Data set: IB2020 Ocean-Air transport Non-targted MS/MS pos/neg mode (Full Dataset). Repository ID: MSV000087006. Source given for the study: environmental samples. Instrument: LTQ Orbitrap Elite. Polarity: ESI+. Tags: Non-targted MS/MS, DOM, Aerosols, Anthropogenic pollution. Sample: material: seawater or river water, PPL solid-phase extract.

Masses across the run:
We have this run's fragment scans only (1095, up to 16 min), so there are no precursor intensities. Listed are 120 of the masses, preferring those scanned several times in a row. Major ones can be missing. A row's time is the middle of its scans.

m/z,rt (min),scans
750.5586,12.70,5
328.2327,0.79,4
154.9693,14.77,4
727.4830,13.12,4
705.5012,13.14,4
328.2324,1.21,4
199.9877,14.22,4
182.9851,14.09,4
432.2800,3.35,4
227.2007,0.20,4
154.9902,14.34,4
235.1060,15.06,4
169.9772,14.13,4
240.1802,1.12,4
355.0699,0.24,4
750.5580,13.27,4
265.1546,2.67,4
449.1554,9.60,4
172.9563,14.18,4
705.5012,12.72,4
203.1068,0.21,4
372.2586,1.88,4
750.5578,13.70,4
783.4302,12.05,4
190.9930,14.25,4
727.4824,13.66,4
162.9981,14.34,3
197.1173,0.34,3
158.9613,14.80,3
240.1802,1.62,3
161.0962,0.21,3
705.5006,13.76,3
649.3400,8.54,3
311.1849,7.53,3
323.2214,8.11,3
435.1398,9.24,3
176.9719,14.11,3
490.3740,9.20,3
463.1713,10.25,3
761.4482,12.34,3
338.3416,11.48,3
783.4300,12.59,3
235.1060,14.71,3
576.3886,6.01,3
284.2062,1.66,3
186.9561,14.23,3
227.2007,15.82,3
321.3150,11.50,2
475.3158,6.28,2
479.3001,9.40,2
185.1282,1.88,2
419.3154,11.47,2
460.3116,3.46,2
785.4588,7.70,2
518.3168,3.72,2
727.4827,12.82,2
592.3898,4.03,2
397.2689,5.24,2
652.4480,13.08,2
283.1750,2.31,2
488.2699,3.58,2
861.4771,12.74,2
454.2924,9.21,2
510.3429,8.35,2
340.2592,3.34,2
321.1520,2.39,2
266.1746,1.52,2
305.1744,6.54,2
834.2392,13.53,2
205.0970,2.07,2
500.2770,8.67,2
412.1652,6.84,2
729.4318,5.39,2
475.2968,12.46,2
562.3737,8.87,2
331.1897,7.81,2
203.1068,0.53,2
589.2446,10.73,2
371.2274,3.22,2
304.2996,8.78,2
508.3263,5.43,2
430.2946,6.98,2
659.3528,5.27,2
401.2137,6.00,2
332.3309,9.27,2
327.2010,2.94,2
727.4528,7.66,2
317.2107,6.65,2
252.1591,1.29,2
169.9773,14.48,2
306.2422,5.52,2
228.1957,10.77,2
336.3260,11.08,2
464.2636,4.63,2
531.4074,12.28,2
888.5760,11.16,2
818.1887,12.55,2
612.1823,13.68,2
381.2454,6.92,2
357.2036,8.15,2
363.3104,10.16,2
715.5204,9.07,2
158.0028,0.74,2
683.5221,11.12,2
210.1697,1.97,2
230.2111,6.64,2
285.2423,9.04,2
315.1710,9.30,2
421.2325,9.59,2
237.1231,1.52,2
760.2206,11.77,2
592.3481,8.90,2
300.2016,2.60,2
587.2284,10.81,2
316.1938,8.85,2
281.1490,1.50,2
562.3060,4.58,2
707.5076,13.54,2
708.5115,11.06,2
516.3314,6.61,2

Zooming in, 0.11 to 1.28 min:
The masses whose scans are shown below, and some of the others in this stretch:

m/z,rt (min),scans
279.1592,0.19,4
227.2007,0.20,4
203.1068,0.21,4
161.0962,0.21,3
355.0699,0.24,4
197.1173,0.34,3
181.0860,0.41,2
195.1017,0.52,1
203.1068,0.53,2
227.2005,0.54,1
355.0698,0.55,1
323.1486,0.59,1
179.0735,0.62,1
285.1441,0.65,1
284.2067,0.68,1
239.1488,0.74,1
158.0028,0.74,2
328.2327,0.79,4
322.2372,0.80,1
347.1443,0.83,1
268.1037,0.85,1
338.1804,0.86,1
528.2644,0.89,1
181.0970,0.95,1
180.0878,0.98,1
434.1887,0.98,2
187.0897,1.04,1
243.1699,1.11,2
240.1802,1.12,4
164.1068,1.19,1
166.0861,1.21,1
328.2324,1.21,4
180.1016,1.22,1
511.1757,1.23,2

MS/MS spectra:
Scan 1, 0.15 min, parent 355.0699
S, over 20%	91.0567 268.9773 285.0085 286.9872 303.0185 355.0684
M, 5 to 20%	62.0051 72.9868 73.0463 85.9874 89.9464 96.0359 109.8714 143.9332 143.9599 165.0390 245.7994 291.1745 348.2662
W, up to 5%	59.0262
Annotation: Reads as siloxane background ion.

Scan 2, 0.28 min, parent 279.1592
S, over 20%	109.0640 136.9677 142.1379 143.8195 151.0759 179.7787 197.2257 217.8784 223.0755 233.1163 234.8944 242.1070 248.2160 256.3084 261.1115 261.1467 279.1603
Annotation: Losses from the precursor: H2O to 261.1467, C2H6O to 233.1163. Tentative composition C16H23O4+.

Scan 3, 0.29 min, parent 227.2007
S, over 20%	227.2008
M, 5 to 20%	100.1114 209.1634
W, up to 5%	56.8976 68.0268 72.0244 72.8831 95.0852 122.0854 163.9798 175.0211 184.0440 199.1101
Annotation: By mass alone: 95.0852 C7H11+. Formula: undetermined. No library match.

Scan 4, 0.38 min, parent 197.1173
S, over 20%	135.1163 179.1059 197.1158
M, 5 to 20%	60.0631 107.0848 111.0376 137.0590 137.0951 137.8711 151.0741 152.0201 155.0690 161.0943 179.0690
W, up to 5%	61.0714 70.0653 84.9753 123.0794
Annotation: Losses from the precursor: H2O to 179.1059, C2H6O to 151.0741, C2H4O2 to 137.0951. [M+H]+ of C11H16O3; probably Loliolide, CC1(C)CC(O)CC2(C)OC(=O)C=C12 or a near isomer.
Candidates for C11H16O3 [M+H]+, with the chance of each: Loliolide, CC1(C)CC(O)CC2(C)OC(=O)C=C12, p=0.42 | other, p=0.58

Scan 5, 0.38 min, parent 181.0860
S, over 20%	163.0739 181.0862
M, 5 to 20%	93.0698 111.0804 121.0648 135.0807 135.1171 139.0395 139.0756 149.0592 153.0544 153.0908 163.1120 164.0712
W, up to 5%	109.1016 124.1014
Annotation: Losses from the precursor: H2O to 163.0739, CH4O to 149.0592, C2H2O to 139.0756, CH2O2 to 135.0807. Composition C10H13O3+; not identified further. A better scan would help confirm this.

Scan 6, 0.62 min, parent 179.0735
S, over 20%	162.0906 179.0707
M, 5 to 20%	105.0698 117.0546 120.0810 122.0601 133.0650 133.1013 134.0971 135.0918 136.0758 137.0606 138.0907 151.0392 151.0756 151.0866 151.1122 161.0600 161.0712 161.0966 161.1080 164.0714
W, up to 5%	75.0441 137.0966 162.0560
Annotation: By mass alone: 75.0441 C3H7O2+. Formula: undetermined. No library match.

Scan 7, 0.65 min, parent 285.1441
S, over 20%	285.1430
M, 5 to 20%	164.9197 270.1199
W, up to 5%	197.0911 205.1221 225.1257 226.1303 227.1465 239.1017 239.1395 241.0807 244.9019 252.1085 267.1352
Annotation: [M+H]+ of C13H20N2O5, probably Palythene, CC=CNC1=C(OC)C(=NCC(=O)O)CC(O)(CO)C1.
Candidates for C13H20N2O5 [M+H]+, with the chance of each: Palythene, CC=CNC1=C(OC)C(=NCC(=O)O)CC(O)(CO)C1, p=0.74 | other, p=0.26

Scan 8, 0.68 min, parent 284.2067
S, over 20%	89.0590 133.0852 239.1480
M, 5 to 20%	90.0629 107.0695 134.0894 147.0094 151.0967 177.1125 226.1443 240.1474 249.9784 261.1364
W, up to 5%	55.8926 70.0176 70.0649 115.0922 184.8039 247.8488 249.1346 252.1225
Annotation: Losses from the precursor: C2H7N to 239.1480. Ion C12H30NO6+, likely [M+NH4]+ of C12H26O6; structure open. A better scan would help confirm this.

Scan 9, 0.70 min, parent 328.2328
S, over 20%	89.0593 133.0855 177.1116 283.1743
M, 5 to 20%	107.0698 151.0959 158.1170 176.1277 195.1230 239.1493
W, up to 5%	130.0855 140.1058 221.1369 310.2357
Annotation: Losses from the precursor: C2H7N to 283.1743. [M+NH4]+ of C14H30O7; best candidate, uncertain: CCOCCOCCOCCOCCOCCOCCO.
Candidates for C14H30O7 [M+NH4]+, with the chance of each: CCOCCOCCOCCOCCOCCOCCO, p=0.62 | other, p=0.38

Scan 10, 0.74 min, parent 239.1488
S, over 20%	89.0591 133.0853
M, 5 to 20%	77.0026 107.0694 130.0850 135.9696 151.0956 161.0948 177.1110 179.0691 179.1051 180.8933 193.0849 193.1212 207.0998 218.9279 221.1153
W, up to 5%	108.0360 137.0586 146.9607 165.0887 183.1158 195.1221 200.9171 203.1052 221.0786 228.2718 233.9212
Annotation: Tentatively pentaethylene glycol, OCCOCCOCCOCCOCCO or a related isomer (C10H22O6, [M+H]+). A better scan would help confirm this.
Candidates for C10H22O6 [M+H]+, with the chance of each: pentaethylene glycol, OCCOCCOCCOCCOCCO, p=0.39 | other, p=0.61

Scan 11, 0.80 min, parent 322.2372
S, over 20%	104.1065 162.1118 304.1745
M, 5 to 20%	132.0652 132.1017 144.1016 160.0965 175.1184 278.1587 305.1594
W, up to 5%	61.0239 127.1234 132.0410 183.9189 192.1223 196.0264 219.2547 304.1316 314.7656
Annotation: Composition C19H32NO3+; not identified further. A better scan would help confirm this.
Candidates for C19H28O3 [M+NH4]+, with the chance of each: 6beta-hydroxytestosterone, CC12CCC(=O)C=C1C(O)CC1C2CCC2(C)C(O)CCC12, p=0.11 | 11beta,17beta-dihydroxyandrost-4-ene-3-one, CC12CCC(=O)C=C1CCC1C2C(O)CC2(C)C(O)CCC12, p=0.04 | other, p=0.85

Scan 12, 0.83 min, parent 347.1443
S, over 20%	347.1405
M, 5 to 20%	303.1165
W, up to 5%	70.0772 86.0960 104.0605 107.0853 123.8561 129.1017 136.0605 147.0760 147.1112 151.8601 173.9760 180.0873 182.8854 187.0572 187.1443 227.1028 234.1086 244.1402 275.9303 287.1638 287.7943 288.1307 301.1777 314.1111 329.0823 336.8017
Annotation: By mass alone: 147.0760 C5H11N2O3+, 129.1017 C6H13N2O+. Ranked ion formulas (unconfirmed): C14H23N2O8+, score 0.10. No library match.

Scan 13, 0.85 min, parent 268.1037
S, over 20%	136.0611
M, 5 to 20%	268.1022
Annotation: Losses from the precursor: C5H8O4 to 136.0611. Ion C10H14N5O4+, likely [M+H]+ of C10H13N5O4; structure open.
Candidates for C10H13N5O4 [M+H]+, with the chance of each: Adenosine, Nc1ncnc2c1ncn2C1OC(CO)C(O)C1O, p=0.30 | 2-(hydroxymethyl)-5-(2-imino-1H-purin-9-yl)oxolane-3,4-diol, N=c1nc2c(c[nH]1)ncn2C1OC(CO)C(O)C1O, p=0.07 | other, p=0.63

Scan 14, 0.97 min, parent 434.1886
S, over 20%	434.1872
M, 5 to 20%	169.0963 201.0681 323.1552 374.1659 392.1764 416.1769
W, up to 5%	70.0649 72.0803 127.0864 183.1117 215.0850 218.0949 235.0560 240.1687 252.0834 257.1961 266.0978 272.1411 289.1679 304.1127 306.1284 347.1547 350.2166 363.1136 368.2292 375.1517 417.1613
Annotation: Losses from the precursor: NH3 to 417.1613, H2O to 416.1769, C2H2O to 392.1764, C2H4O2 to 374.1659. Ion C17H32N5O4S2+, likely [M+H]+ of C17H31N5O4S2; structure open. A better scan would help confirm this.

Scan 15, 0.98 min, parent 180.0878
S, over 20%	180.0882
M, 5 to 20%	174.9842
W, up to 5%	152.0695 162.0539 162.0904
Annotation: Tentative composition C7H10N5O+. This spectrum alone may not be enough to confirm it.

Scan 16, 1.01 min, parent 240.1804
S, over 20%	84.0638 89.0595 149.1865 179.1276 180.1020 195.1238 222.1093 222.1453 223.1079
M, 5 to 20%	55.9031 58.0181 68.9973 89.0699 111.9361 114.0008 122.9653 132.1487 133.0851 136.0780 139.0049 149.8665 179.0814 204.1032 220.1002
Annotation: Composition C10H26NO5+; not identified further. A better scan would help confirm this.

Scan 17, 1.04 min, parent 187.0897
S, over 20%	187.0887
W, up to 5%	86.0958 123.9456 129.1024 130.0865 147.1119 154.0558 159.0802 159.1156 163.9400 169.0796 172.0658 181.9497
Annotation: Losses from the precursor: H2O to 169.0796. Tentative composition C8H15N2OS+.

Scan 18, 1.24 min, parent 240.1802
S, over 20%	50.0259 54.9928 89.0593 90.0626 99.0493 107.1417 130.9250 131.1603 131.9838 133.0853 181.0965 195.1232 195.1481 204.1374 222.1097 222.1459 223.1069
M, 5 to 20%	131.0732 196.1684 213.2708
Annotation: Composition C10H26NO5+; not identified further. A better scan would help confirm this.

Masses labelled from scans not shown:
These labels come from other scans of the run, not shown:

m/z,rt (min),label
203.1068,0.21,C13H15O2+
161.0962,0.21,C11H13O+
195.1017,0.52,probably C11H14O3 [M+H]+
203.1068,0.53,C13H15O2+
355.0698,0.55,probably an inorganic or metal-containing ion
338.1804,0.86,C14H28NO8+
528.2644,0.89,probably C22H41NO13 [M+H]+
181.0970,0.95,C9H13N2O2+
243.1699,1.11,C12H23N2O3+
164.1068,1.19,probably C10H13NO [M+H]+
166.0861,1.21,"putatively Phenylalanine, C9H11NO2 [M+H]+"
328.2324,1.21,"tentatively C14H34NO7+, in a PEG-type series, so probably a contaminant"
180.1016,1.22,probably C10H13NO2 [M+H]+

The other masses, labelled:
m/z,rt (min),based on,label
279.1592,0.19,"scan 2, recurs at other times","tentatively C16H23O4+ (perhaps background, or a peak's tail)"
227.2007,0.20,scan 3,not assigned
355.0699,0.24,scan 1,probably a siloxane background ion
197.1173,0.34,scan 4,"likely Loliolide or an isomer, C11H16O3 [M+H]+"
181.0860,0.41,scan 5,probably C10H13O3+
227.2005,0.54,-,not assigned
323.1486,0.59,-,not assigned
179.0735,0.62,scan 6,not assigned
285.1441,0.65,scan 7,"likely Palythene, C13H20N2O5 [M+H]+"
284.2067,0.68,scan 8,"probably C12H26O6 [M+NH4]+, in a PEG-type series, so probably a contaminant"
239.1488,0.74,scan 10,"tentatively pentaethylene glycol or an isomer, C10H22O6 [M+H]+, usually a lab contaminant"
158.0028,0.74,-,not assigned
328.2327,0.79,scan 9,"tentatively CCOCCOCCOCCOCCOCCOCCO, C14H30O7 [M+NH4]+, usually a lab contaminant"
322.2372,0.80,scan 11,probably C19H32NO3+
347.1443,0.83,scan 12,not assigned
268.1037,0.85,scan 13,probably C10H13N5O4 [M+H]+
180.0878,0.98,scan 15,tentatively C7H10N5O+
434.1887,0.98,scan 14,probably C17H31N5O4S2 [M+H]+
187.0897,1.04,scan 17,tentatively C8H15N2OS+
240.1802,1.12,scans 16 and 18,"probably C10H26NO5+, in a PEG-type series, so probably a contaminant"
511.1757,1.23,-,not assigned